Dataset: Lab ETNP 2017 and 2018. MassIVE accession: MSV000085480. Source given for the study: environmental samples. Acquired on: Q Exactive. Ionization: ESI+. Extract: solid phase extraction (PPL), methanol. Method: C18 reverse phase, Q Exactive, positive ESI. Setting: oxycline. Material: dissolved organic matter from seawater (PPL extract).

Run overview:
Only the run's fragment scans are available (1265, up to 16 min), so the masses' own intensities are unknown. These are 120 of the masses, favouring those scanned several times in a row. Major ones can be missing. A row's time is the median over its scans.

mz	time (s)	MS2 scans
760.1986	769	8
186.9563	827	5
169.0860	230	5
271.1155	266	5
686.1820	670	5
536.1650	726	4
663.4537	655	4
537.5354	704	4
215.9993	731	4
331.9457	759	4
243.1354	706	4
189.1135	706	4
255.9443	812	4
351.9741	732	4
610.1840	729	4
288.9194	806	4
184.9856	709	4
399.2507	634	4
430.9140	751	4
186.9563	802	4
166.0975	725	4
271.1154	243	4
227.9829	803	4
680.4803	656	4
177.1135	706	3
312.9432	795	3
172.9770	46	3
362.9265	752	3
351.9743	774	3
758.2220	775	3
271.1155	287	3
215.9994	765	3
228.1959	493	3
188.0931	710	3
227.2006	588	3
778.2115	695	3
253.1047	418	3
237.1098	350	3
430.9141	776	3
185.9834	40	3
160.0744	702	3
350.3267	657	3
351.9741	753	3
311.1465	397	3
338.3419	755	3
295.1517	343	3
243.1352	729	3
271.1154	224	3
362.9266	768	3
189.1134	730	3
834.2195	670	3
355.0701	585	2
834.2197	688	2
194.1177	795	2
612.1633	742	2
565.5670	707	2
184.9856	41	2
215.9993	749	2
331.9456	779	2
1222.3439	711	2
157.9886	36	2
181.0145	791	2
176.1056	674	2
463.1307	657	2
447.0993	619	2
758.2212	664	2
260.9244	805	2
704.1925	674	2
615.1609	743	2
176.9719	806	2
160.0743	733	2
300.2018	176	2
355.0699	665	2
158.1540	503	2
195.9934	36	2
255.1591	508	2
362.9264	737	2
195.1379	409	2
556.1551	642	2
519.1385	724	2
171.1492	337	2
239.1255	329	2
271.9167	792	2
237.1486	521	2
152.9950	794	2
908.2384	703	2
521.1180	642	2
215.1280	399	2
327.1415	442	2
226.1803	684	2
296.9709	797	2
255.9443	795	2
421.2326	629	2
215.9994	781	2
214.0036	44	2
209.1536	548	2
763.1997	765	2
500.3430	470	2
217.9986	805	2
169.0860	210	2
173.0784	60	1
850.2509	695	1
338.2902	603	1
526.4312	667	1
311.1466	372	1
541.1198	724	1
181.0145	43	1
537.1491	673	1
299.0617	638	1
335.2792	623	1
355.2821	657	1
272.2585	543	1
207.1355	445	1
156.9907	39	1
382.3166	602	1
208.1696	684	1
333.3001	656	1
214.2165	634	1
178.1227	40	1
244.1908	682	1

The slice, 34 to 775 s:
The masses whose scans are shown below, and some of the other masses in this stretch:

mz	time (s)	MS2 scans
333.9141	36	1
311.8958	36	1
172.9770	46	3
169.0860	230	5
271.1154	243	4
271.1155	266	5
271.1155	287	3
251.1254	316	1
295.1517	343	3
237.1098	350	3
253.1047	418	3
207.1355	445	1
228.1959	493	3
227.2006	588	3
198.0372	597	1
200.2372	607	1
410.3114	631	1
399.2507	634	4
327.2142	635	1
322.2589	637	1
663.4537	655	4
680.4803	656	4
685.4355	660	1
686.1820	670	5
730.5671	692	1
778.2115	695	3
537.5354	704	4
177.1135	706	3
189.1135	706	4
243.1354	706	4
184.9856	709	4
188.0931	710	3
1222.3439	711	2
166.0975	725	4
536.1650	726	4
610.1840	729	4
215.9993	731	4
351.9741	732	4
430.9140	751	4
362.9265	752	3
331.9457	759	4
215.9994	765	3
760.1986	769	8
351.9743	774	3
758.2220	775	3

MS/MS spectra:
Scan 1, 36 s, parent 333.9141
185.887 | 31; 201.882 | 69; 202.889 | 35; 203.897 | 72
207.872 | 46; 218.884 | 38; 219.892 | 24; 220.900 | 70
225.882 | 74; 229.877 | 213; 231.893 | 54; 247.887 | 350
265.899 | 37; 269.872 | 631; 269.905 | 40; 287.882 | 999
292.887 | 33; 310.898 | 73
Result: Likely inorganic or metal-containing ion. (p = 0.80)

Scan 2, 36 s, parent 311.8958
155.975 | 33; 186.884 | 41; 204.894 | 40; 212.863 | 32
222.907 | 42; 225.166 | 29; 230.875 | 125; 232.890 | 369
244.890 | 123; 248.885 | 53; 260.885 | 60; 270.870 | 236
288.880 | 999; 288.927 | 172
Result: Likely inorganic or metal-containing ion. (p = 0.80)

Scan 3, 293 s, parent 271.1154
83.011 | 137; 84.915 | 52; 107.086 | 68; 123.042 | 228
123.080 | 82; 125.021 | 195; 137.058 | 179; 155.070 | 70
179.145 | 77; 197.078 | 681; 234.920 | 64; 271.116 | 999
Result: Best ion formula, uncertain: C11H20NaO6+. (p = 0.52).
Peak formulas, by exact mass: 83.011 C2H4NaO2+; 107.086 C8H11+; 123.042 C5H8NaO2+; 123.080 C8H11O+; 125.021 C4H6NaO3+; 137.058 C6H10NaO2+; 155.070 C8H11O3+; 197.078 C8H14NaO4+ loss of C3H6O2; 271.116 precursor

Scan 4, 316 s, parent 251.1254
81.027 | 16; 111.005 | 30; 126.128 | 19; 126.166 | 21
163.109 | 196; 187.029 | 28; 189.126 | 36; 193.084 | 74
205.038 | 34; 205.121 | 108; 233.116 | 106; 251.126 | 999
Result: Likely formula C12H20O4 ([M+Na]+, ion C12H20NaO4+). A better scan would help confirm this. (p = 0.75).
Peak formulas, by exact mass: 111.005 C3H4NaO3+; 163.109 C9H16NaO+ loss of C3H4O3; 193.084 C9H14NaO3+ loss of C3H6O; 233.116 C12H18NaO3+ loss of H2O; 251.126 precursor

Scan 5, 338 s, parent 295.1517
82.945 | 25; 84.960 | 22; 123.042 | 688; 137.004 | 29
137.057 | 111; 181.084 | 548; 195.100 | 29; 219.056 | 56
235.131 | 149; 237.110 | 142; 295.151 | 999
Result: Best ion formula, uncertain: C14H24NaO5+. (p = 0.75).
Peak formulas, by exact mass: 123.042 C5H8NaO2+; 137.057 C6H10NaO2+; 181.084 C8H14NaO3+; 195.100 C9H16NaO3+; 235.131 C12H20NaO3+ loss of C2H4O2; 237.110 C11H18NaO4+ loss of C3H6O; 295.151 precursor

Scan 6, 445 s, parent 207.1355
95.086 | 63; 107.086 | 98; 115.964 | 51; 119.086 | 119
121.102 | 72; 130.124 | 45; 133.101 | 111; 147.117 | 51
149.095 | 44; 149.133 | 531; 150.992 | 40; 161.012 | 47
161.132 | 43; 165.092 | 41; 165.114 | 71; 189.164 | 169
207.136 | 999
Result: Likely formula C11H20O2 ([M+Na]+, ion C11H20NaO2+). This ion alone may not settle the call. (p = 0.83).
Peak formulas, by exact mass: 95.086 C7H11+; 107.086 C8H11+; 119.086 C9H11+; 121.102 C9H13+; 133.101 C10H13+; 147.117 C11H15+; 149.133 C11H17+; 207.136 precursor

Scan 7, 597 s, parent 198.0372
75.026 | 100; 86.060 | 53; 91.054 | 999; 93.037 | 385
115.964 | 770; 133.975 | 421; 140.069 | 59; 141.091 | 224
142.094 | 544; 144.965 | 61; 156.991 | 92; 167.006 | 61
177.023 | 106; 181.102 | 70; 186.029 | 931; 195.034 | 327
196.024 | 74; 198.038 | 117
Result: Unknown.

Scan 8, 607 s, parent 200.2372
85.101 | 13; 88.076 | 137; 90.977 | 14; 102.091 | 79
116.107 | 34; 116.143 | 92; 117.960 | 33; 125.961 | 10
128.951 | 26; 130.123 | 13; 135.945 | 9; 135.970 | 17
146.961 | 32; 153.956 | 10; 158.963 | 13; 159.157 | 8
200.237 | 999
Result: Ion formula C13H30N+; adduct and structure open.

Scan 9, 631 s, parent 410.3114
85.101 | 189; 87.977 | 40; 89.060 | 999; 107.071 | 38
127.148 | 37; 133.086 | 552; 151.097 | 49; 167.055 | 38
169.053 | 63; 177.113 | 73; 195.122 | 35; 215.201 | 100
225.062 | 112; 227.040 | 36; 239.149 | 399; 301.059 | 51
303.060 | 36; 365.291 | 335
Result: Likely formula C20H40O7 ([M+NH4]+, ion C20H44NO7+). (p = 0.89). Likely class: Carboxylic acids and derivatives.
Peak formulas, by exact mass: 85.101 C6H13+; 89.060 C4H9O2+; 133.086 C6H13O3+; 151.097 C6H15O4+; 177.113 C8H17O4+; 215.201 C13H27O2+; 239.149 C10H23O6+; 365.291 C19H41O6+ loss of CH3NO
Possible structures for C20H40O7 [M+NH4]+ (probability): 14% CCCCCCCCCOCCOCCOCCOCCOCCOC=O (in silico); 86% none of these

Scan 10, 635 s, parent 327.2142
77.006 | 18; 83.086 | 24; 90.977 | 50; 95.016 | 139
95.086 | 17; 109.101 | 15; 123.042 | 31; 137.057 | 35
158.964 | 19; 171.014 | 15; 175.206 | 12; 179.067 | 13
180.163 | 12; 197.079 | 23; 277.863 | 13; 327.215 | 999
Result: Ion formula C16H32NaO5+; adduct and structure open. This ion alone may not settle the call.

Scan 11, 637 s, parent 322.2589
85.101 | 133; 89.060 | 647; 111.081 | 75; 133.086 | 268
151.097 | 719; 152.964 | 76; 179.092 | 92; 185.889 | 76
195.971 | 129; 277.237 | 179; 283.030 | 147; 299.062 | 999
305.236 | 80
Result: Likely formula C16H32O5 ([M+NH4]+, ion C16H36NO5+). (p = 0.96). Likely class: Carboxylic acids and derivatives.
Peak formulas, by exact mass: 85.101 C6H13+; 89.060 C4H9O2+; 111.081 C7H11O+; 133.086 C6H13O3+; 151.097 C6H15O4+; 179.092 C7H15O5+; 277.237 C15H33O4+ loss of CH3NO
Possible structures for C16H32O5 [M+NH4]+ (probability): 16% CCCCCCCCCOCCOCCOCCOC=O (in silico); 84% none of these

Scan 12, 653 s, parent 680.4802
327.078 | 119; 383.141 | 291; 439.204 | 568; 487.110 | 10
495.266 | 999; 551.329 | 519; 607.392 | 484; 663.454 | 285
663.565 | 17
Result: Likely Tris(2,4-di-tert-butylphenyl)phosphate, CC(C)(C)c1ccc(OP(=O)(Oc2ccc(C(C)(C)C)cc2C(C)(C)C)Oc2ccc(C(C)(C)C)cc2C(C)(C)C)c(C(C)(C)C)c1 (C42H63O4P, [M+NH4]+). (p = 0.84). Likely class: Organic phosphoric acids and derivatives.
Peak formulas, by exact mass: 327.078 C18H16O4P+; 383.141 C22H24O4P+; 439.204 C26H32O4P+; 495.266 C30H40O4P+; 551.329 C34H48O4P+; 607.392 C38H56O4P+ loss of C4H11N; 663.454 C42H64O4P+ loss of NH3
Possible structures for C42H63O4P [M+NH4]+ (probability): 84% Tris(2,4-di-tert-butylphenyl)phosphate, CC(C)(C)c1ccc(OP(=O)(Oc2ccc(C(C)(C)C)cc2C(C)(C)C)Oc2ccc(C(C)(C)C)cc2C(C)(C)C)c(C(C)(C)C)c1; 16% none of these

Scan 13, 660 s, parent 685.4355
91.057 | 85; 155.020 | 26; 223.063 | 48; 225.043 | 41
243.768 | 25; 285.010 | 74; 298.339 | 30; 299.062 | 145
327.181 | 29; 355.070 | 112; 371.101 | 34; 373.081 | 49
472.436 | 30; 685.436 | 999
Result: Appears at about the same time as scan 12, and the two masses fit one molecule, C42H63O4P, as [M+NH4]+ there and [M+Na]+ here. Going by this scan only: Likely siloxane background ion. (p = 0.95)

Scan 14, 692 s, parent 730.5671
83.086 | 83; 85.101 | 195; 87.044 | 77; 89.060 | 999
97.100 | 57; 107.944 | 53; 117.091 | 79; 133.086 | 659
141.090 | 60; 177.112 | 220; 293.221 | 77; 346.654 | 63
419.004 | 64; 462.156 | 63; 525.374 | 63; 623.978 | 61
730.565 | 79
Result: Tentatively CCCCCCCCCCCCCCCOCCOCCOCCOCCOCCOCCOCCOCCOCCOCCOCCO or a related isomer (C37H76O12, [M+NH4]+). (p = 0.52). Likely class: Organooxygen compounds.
Peak formulas, by exact mass: 83.086 C6H11+; 85.101 C6H13+; 87.044 C4H7O2+; 89.060 C4H9O2+; 97.100 C7H13+; 117.091 C6H13O2+; 133.086 C6H13O3+; 177.112 C8H17O4+; 730.565 precursor
Possible structures for C37H76O12 [M+NH4]+ (probability): 41% CCCCCCCCCCCCCCCOCCOCCOCCOCCOCCOCCOCCOCCOCCOCCOCCO; 59% none of these

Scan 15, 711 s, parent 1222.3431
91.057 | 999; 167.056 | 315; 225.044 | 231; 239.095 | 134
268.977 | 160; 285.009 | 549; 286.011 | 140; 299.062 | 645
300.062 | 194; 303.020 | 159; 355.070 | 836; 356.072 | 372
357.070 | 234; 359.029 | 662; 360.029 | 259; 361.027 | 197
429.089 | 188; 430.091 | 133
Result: Likely siloxane background ion. (p = 0.95)

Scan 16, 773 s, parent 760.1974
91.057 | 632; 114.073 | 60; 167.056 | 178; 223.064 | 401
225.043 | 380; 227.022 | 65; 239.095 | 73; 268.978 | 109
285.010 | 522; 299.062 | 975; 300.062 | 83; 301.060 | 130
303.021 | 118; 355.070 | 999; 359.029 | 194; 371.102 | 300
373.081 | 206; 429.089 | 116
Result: Likely siloxane background ion. (p = 0.95)

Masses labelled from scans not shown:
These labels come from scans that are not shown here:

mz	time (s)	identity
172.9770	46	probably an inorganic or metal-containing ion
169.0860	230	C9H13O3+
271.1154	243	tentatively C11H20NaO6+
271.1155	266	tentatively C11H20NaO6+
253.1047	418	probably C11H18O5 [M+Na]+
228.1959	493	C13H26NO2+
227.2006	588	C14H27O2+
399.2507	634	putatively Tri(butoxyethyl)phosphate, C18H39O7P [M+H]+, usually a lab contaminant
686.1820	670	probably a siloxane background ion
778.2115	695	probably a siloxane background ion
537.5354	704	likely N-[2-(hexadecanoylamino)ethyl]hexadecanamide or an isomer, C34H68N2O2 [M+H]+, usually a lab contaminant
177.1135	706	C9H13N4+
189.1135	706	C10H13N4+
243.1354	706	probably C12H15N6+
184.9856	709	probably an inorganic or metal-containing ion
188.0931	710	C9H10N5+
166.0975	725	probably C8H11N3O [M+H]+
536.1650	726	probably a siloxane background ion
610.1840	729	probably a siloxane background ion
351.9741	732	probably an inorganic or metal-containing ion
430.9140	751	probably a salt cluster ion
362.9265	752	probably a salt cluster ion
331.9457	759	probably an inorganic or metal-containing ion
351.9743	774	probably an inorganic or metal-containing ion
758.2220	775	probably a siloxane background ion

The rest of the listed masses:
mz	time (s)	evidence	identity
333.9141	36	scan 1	probably an inorganic or metal-containing ion
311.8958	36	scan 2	probably an inorganic or metal-containing ion
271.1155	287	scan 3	tentatively C11H20NaO6+
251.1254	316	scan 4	probably C12H20O4 [M+Na]+
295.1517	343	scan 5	tentatively C14H24NaO5+
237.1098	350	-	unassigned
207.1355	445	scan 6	probably C11H20O2 [M+Na]+
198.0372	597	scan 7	unassigned
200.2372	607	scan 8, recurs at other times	probably C13H30N+ (perhaps background, or a peak's tail)
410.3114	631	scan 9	probably C20H40O7 [M+NH4]+
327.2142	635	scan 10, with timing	probably [M+Na]+ of the molecule that gives 322.2589 (C16H32O5)
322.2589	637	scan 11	probably C16H32O5 [M+NH4]+
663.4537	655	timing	probably [M+H]+ of the molecule that gives 680.4803 (likely Tris(2,4-di-tert-butylphenyl)phosphate), usually a lab contaminant
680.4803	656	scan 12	likely Tris(2,4-di-tert-butylphenyl)phosphate, C42H63O4P [M+NH4]+, usually a lab contaminant
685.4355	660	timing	probably [M+Na]+ of the molecule that gives 680.4803 (likely Tris(2,4-di-tert-butylphenyl)phosphate), usually a lab contaminant
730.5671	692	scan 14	tentatively CCCCCCCCCCCCCCCOCCOCCOCCOCCOCCOCCOCCOCCOCCOCCOCCO or an isomer, C37H76O12 [M+NH4]+, usually a lab contaminant
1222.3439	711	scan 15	probably a siloxane background ion
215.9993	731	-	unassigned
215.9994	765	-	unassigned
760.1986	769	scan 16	probably a siloxane background ion

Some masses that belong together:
- At 637 s, 2 masses probably come from one molecule, C16H32O5: 322.2589 [M+NH4]+ and 327.2142 [M+Na]+.
- At 656 s, 3 masses probably come from one molecule, likely Tris(2,4-di-tert-butylphenyl)phosphate (C42H63O4P), usually a lab contaminant: 680.4803 [M+NH4]+, 663.4537 [M+H]+ and 685.4355 [M+Na]+.